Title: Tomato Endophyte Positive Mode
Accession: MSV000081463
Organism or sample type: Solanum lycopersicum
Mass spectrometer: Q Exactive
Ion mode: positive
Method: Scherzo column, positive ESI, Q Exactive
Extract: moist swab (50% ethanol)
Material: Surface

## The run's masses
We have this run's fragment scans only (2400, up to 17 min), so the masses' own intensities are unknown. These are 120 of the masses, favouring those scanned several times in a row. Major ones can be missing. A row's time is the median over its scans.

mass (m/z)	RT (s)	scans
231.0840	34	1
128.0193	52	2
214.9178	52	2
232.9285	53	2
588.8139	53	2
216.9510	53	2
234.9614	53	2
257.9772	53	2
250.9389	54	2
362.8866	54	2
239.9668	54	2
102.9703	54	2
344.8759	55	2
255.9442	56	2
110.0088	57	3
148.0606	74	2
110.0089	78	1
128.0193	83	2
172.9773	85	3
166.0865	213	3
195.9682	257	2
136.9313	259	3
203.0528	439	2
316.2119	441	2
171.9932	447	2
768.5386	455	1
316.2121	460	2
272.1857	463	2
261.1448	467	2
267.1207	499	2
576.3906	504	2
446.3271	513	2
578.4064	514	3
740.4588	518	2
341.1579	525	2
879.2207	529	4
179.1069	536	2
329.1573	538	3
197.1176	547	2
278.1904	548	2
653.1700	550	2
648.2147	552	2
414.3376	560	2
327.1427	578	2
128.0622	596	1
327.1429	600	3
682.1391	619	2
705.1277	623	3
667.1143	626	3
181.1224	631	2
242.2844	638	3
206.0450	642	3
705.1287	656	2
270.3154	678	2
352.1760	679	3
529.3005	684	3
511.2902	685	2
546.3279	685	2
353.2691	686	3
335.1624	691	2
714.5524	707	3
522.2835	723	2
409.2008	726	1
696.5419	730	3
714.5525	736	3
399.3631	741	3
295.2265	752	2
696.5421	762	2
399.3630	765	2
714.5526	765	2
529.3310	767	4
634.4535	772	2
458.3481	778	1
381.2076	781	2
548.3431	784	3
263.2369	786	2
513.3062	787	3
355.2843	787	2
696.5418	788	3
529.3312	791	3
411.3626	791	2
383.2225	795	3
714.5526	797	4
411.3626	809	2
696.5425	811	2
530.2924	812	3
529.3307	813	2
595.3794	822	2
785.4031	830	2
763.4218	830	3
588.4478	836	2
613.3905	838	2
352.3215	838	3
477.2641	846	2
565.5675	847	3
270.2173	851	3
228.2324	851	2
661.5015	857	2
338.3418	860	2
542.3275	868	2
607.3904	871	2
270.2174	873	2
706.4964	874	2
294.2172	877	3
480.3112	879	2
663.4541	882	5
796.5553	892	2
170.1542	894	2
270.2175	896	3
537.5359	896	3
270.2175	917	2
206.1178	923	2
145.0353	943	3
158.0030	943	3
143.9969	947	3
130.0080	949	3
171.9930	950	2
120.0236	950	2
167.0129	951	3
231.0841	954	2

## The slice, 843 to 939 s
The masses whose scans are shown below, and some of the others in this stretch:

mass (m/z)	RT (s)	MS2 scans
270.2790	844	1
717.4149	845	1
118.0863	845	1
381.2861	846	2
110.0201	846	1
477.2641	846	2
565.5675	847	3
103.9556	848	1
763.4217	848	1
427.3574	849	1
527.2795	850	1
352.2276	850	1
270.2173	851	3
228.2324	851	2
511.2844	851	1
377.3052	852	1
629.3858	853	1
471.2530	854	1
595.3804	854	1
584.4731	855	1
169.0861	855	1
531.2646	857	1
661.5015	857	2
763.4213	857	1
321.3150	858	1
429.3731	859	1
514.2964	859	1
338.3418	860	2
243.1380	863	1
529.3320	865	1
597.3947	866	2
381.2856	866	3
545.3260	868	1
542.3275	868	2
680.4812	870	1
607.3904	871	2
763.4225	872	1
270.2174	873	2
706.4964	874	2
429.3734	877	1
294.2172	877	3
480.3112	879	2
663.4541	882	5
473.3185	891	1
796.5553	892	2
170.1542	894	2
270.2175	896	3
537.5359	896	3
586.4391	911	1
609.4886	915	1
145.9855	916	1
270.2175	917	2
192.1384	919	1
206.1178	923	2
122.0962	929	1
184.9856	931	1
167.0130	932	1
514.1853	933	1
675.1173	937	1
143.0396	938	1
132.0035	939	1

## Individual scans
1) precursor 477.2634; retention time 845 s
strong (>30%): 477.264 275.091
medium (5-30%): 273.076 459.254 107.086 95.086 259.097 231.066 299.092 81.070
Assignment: Precursor ion composition C30H37O5+; no structure assigned.
Peaks:
- 477.264 C30H37O5+ precursor
- 459.254 C30H35O4+
- 299.092 C17H15O5+
- 275.091 C15H15O5+
- 273.076 C15H13O5+
- 259.097 C15H15O4+
- 231.066 C13H11O4+
- 107.086 C8H11+
- 95.086 C7H11+
- 81.070 C6H9+

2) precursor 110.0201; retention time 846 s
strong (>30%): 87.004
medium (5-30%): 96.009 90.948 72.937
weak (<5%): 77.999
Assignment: Reads as inorganic or metal-containing ion. (p = 0.92)

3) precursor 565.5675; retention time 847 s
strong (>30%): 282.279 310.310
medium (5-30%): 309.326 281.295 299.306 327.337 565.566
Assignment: [M+H]+ of C36H72N2O2; probably N-[2-(hexadecanoylamino)ethyl]octadecanamide, CCCCCCCCCCCCCCCCCC(=O)NCCNC(=O)CCCCCCCCCCCCCCC or a near isomer. (p = 0.73).
Peaks:
- 565.566 C36H73N2O2+ precursor
- 327.337 C20H43N2O+
- 310.310 C20H40NO+
- 309.326 C20H41N2+
- 299.306 C18H39N2O+
- 282.279 C18H36NO+
- 281.295 C18H37N2+

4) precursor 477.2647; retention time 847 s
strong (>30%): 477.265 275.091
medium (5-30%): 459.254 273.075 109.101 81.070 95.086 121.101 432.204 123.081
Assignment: Precursor loses H2O to 459.254. Candidate ion formulas, none certain: C30H37O5+ 0.89. If C30H37O5+: fragments: 459.254 C30H35O4+, 275.091 C15H15O5+, 273.075 C15H13O5+, 123.081 C8H11O+, 121.101 C9H13+, 109.101 C8H13+, 95.086 C7H11+, 81.070 C6H9+. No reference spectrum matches.

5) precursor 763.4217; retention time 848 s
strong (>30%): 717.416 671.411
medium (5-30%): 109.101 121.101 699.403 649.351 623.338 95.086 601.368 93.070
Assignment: Precursor loses CH2O2 to 717.416, C6H10O5 to 601.368. Small ions: 121.101 C9H13+, 109.101 C8H13+, 95.086 C7H11+, 93.070 C7H9+. Formula: undetermined. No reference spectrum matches.

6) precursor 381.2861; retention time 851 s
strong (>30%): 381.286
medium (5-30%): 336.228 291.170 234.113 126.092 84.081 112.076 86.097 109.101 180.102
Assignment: Precursor loses C2H7N to 336.228. Small ions: 112.076 C6H10NO+, 109.101 C8H13+, 86.097 C5H12N+, 84.081 C5H10N+. Candidate ion formulas, none certain: C20H37N4O3+ 0.11. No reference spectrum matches.

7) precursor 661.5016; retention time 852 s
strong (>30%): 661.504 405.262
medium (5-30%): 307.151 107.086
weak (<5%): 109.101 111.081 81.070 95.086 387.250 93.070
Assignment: Small ions: 111.081 C7H11O+, 109.101 C8H13+, 107.086 C8H11+, 95.086 C7H11+, 93.070 C7H9+, 81.070 C6H9+. Formula: undetermined. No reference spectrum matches.

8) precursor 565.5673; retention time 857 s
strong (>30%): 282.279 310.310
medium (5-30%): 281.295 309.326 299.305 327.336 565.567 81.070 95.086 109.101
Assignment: [M+H]+ of C36H72N2O2; probably N-[2-(hexadecanoylamino)ethyl]octadecanamide, CCCCCCCCCCCCCCCCCC(=O)NCCNC(=O)CCCCCCCCCCCCCCC or a near isomer. (p = 0.72).
Peaks:
- 565.567 C36H73N2O2+ precursor
- 327.336 C20H43N2O+
- 310.310 C20H40NO+
- 309.326 C20H41N2+
- 299.305 C18H39N2O+
- 282.279 C18H36NO+
- 281.295 C18H37N2+
- 109.101 C8H13+
- 95.086 C7H11+
- 81.070 C6H9+

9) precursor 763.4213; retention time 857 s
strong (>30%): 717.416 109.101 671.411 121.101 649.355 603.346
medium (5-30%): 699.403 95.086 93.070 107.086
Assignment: Precursor loses CH2O2 to 717.416, CH2O2 + H2O to 699.403. Small ions: 121.101 C9H13+, 109.101 C8H13+, 107.086 C8H11+, 95.086 C7H11+, 93.070 C7H9+. Formula: undetermined. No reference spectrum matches.

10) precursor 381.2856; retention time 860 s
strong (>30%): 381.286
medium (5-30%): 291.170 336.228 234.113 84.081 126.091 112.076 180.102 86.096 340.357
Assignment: Tentative composition C20H37N4O3+. This scan alone may not settle the call. (p = 0.67).
Peaks:
- 381.286 C20H37N4O3+ precursor
- 336.228 C18H30N3O3+
- 180.102 C10H14NO2+
- 126.091 C7H12NO+
- 112.076 C6H10NO+
- 86.096 C5H12N+
- 84.081 C5H10N+
Ranked candidates for C20H36N4O3 [M+H]+:
- 37% CCCCN1C(=O)C(CC(=O)NCCCN(C)C)CC(C(=O)N(C)C)=C1C
- 63% something else

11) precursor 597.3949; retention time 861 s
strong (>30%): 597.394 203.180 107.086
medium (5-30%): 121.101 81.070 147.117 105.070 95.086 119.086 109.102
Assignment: Tentative composition C40H53O4+. (p = 0.78).
Peaks:
- 597.394 C40H53O4+ precursor
- 203.180 C15H23+
- 147.117 C11H15+
- 121.101 C9H13+
- 119.086 C9H11+
- 109.102 C8H13+
- 107.086 C8H11+
- 105.070 C8H9+
- 95.086 C7H11+
- 81.070 C6H9+

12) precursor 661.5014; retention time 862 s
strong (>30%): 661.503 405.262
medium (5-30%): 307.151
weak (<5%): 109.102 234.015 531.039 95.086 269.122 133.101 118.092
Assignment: Small ions: 133.101 C10H13+, 109.102 C8H13+, 95.086 C7H11+. Formula: undetermined. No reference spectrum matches.

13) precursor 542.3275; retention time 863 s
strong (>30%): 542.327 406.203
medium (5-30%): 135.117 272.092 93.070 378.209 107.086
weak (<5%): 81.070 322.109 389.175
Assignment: Small ions: 135.117 C10H15+, 107.086 C8H11+, 93.070 C7H9+, 81.070 C6H9+. Candidate ion formulas, none certain: C35H44NO4+ 0.43; C32H45FNO5+ 0.16. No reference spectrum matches.

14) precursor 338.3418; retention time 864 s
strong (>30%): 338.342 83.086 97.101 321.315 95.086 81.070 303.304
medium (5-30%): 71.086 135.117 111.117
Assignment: Likely formula C22H43NO ([M+H]+, ion C22H44NO+). (p = 0.98). Class: Fatty Acyls.
Peaks:
- 338.342 C22H44NO+ precursor
- 321.315 C22H41O+
- 303.304 C22H39+
- 135.117 C10H15+
- 111.117 C8H15+
- 97.101 C7H13+
- 95.086 C7H11+
- 83.086 C6H11+
- 81.070 C6H9+
- 71.086 C5H11+

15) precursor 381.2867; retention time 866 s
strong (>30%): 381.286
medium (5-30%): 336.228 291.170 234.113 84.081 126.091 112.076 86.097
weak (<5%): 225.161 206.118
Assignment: Tentatively CCCCN1C(=O)C(CC(=O)NCCCN(C)C)CC(C(=O)N(C)C)=C1C (C20H36N4O3, [M+H]+). This scan alone may not settle the call. (p = 0.53).
Peaks:
- 381.286 C20H37N4O3+ precursor
- 336.228 C18H30N3O3+
- 225.161 C12H21N2O2+
- 206.118 C12H16NO2+
- 126.091 C7H12NO+
- 112.076 C6H10NO+
- 86.097 C5H12N+
- 84.081 C5H10N+
Ranked candidates for C20H36N4O3 [M+H]+:
- 53% CCCCN1C(=O)C(CC(=O)NCCCN(C)C)CC(C(=O)N(C)C)=C1C
- 47% something else

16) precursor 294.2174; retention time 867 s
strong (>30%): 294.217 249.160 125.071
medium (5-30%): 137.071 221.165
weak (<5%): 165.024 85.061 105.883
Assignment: Precursor loses C2H7N to 249.160. Candidate ion formulas, none certain: C16H28N3O2+ 0.72. Top candidate: [M+H]+ of C16H27N3O2. If C16H28N3O2+: fragments: 249.160 C14H21N2O2+, 221.165 C13H21N2O+, 137.071 C7H9N2O+, 125.071 C6H9N2O+. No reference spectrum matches.

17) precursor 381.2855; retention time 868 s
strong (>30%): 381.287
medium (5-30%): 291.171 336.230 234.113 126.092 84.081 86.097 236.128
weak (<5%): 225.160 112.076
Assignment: Tentative composition C20H37N4O3+. This scan alone may not settle the call. (p = 0.79).
Peaks:
- 381.287 C20H37N4O3+ precursor
- 336.230 C18H30N3O3+
- 236.128 C13H18NO3+
- 225.160 C12H21N2O2+
- 126.092 C7H12NO+
- 112.076 C6H10NO+
- 86.097 C5H12N+
- 84.081 C5H10N+

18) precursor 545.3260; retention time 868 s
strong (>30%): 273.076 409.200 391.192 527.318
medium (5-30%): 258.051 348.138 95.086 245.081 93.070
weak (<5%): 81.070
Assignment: Precursor ion composition C35H45O5+; no structure assigned.
Peaks:
- 527.318 C35H43O4+
- 409.200 C25H29O5+
- 391.192 C25H27O4+
- 273.076 C15H13O5+
- 245.081 C14H13O4+
- 95.086 C7H11+
- 93.070 C7H9+
- 81.070 C6H9+

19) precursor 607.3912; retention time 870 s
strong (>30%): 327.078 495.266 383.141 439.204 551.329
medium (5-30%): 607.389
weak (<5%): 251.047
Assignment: Likely formula C38H55O4P ([M+H]+, ion C38H56O4P+). (p = 0.96). Class: Organic phosphoric acids and derivatives.
Peaks:
- 607.389 C38H56O4P+ precursor
- 551.329 C34H48O4P+
- 495.266 C30H40O4P+
- 439.204 C26H32O4P+
- 383.141 C22H24O4P+
- 327.078 C18H16O4P+
- 251.047 C12H12O4P+
Ranked candidates for C38H55O4P [M+H]+:
- 15% CC(C)(C)c1ccc(OP(=O)(Oc2ccc(C(C)(C)C)cc2C(C)(C)C)Oc2ccc(C(C)(C)C)cc2C(C)(C)C)cc1 (in silico)
- 14% (2-tert-butylphenyl) bis(2,4-ditert-butylphenyl) phosphate, CC(C)(C)c1ccc(OP(=O)(Oc2ccccc2C(C)(C)C)Oc2ccc(C(C)(C)C)cc2C(C)(C)C)c(C(C)(C)C)c1
- 71% something else

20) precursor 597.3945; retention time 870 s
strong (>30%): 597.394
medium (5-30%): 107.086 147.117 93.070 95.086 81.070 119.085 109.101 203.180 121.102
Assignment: Tentative composition C40H53O4+. This scan alone may not settle the call. (p = 0.76).
Peaks:
- 597.394 C40H53O4+ precursor
- 203.180 C15H23+
- 147.117 C11H15+
- 121.102 C9H13+
- 119.085 C9H11+
- 109.101 C8H13+
- 107.086 C8H11+
- 95.086 C7H11+
- 93.070 C7H9+
- 81.070 C6H9+

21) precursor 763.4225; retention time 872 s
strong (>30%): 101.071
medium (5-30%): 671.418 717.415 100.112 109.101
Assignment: Small ions: 109.101 C8H13+, 101.071 C4H9N2O+, 100.112 C6H14N+. Formula: undetermined. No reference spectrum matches.

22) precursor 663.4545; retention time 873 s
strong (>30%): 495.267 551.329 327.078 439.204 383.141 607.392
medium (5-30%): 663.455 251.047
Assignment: Precursor loses C4H8 to 607.392. Candidate ion formulas, none certain: C42H64O4P+ 0.42. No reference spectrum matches.

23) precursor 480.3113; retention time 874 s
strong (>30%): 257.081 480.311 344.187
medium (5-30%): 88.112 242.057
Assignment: Candidate ion formulas, none certain: C30H42NO4+ 0.73. If C30H42NO4+: peaks explained: 344.187 C20H26NO4+, 257.081 C15H13O4+, 88.112 C5H14N+. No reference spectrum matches.

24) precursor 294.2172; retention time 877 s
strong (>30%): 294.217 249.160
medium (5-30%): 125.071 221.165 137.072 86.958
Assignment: Precursor loses C2H7N to 249.160. Candidate ion formulas, none certain: C16H28N3O2+ 0.75. If C16H28N3O2+: assigned product ions: 249.160 C14H21N2O2+, 221.165 C13H21N2O+, 137.072 C7H9N2O+, 125.071 C6H9N2O+. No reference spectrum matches.

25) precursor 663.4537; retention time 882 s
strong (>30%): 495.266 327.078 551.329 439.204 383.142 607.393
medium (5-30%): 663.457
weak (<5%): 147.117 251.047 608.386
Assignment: Precursor loses C4H8 to 607.393. Candidate ion formulas, none certain: C42H64O4P+ 0.40. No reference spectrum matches.

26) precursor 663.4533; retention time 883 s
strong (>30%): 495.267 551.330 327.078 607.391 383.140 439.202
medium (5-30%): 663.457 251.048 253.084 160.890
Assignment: Precursor loses C4H8 to 607.391. Candidate ion formulas, none certain: C42H64O4P+ 0.48; C44H59N2O3+ 0.08. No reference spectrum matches.

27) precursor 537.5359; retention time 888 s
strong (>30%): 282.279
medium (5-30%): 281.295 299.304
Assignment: [M+H]+ of C34H68N2O2; probably N-[2-(hexadecanoylamino)ethyl]hexadecanamide, CCCCCCCCCCCCCCCC(=O)NCCNC(=O)CCCCCCCCCCCCCCC or a near isomer. (p = 0.73). Class: Fatty Acyls.
Peaks:
- 282.279 C18H36NO+
- 281.295 C18H37N2+

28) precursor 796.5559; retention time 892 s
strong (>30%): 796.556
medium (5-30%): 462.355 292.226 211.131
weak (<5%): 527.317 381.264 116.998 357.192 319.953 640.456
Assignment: [M+Na]+ of C42H79NO11; a weak lead is Rhizoleucinoside, CCCCCCCC(CC(=O)NC(CO)CC(C)C)OC(=O)CC(CCCCCCC)OC(=O)CC(CCCCCCC)OC1OC(C)C(O)C(O)C1O or something close to it. (p = 0.67). Class: Fatty Acyls.
Peaks:
- 796.556 C42H79NNaO11+ precursor
- 640.456 C39H62NO6+
- 462.355 C26H49NNaO4+
- 357.192 C18H29O7+
- 292.226 C16H31NNaO2+
- 211.131 C10H20NaO3+

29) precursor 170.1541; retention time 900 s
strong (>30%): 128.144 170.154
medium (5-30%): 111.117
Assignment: Likely formula C10H19NO ([M+H]+, ion C10H20NO+). (p = 0.89).
Peaks:
- 170.154 C10H20NO+ precursor
- 128.144 C8H18N+
- 111.117 C8H15+
Ranked candidates for C10H19NO [M+H]+:
- 12% 1-(azonan-1-yl)ethanone, CC(=O)N1CCCCCCCC1
- 88% something else

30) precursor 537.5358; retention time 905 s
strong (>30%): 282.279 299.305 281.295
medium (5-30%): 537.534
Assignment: [M+H]+ of C34H68N2O2; probably N-[2-(hexadecanoylamino)ethyl]hexadecanamide, CCCCCCCCCCCCCCCC(=O)NCCNC(=O)CCCCCCCCCCCCCCC or a near isomer. (p = 0.72). Class: Fatty Acyls.
Peaks:
- 537.534 C34H69N2O2+ precursor
- 299.305 C18H39N2O+
- 282.279 C18H36NO+
- 281.295 C18H37N2+

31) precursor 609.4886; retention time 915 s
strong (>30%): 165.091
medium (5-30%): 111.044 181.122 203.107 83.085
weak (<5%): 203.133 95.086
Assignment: Ion formula C40H65O4+; adduct and structure open. (p = 0.92).
Peaks:
- 203.107 C13H15O2+
- 181.122 C11H17O2+
- 165.091 C10H13O2+
- 111.044 C6H7O2+
- 95.086 C7H11+
- 83.085 C6H11+

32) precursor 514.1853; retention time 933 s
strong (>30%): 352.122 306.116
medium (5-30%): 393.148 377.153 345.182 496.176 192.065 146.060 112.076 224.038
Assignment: Precursor loses H2O to 496.176. Candidate ion formulas, none certain: C22H32N3O9S+ 0.22. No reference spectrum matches.

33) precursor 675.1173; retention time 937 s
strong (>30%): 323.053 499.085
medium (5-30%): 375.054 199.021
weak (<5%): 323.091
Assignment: Likely formula C28H28O18 ([M+Na]+, ion C28H28NaO18+). (p = 0.98).
Peaks:
- 499.085 C22H20NaO12+
- 375.054 C12H16NaO12+
- 323.053 C16H12NaO6+
- 199.021 C6H8NaO6+

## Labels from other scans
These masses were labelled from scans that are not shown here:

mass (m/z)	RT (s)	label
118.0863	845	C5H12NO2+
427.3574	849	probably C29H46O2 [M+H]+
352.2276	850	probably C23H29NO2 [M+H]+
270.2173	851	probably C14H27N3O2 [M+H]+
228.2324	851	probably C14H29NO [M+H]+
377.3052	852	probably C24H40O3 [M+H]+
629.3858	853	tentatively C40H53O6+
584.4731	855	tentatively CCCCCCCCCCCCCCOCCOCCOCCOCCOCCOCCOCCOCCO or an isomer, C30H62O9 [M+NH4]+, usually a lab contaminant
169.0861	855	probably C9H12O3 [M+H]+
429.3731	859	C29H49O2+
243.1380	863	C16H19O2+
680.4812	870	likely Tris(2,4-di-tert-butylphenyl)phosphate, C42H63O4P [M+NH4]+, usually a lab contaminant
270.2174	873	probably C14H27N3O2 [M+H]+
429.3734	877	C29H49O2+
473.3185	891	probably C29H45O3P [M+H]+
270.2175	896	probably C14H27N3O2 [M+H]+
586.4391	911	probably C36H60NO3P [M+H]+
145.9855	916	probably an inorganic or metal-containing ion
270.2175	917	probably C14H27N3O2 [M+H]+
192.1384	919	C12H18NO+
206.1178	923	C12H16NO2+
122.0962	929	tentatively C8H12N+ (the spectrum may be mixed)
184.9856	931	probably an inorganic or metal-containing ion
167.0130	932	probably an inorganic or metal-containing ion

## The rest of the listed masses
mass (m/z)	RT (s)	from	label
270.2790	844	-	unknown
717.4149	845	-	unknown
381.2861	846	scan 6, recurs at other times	unknown (perhaps background, or a peak's tail)
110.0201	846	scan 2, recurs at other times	probably an inorganic or metal-containing ion (perhaps background, or a peak's tail)
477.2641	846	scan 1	C30H37O5+
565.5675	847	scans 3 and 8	likely N-[2-(hexadecanoylamino)ethyl]octadecanamide or an isomer, C36H72N2O2 [M+H]+, usually a lab contaminant
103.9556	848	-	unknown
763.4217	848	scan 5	unknown
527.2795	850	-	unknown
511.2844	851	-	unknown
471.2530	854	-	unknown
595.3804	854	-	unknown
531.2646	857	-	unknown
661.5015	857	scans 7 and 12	unknown
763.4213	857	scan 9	unknown
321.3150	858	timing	probably [M+H-NH3]+ of the molecule that gives 338.3418 (C22H43NO)
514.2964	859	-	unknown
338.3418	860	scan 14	probably C22H43NO [M+H]+
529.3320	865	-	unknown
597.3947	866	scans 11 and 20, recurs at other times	tentatively C40H53O4+ (perhaps background, or a peak's tail)
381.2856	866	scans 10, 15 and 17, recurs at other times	tentatively CCCCN1C(=O)C(CC(=O)NCCCN(C)C)CC(C(=O)N(C)C)=C1C, C20H36N4O3 [M+H]+ (perhaps background, or a peak's tail)
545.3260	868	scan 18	C35H45O5+
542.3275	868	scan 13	unknown
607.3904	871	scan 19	probably C38H55O4P [M+H]+
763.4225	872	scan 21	unknown
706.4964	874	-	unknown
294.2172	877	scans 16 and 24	unknown
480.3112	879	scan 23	unknown
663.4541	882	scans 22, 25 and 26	unknown
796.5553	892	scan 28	tentatively Rhizoleucinoside or an isomer, C42H79NO11 [M+Na]+
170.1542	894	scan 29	probably C10H19NO [M+H]+
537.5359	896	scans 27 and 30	likely N-[2-(hexadecanoylamino)ethyl]hexadecanamide or an isomer, C34H68N2O2 [M+H]+, usually a lab contaminant
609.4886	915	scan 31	C40H65O4+
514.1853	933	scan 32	unknown
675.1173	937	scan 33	probably C28H28O18 [M+Na]+
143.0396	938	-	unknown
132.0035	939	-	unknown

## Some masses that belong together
- At 860 s, 2 masses probably come from one molecule, C22H43NO: 338.3418 [M+H]+ and 321.3150 [M+H-NH3]+.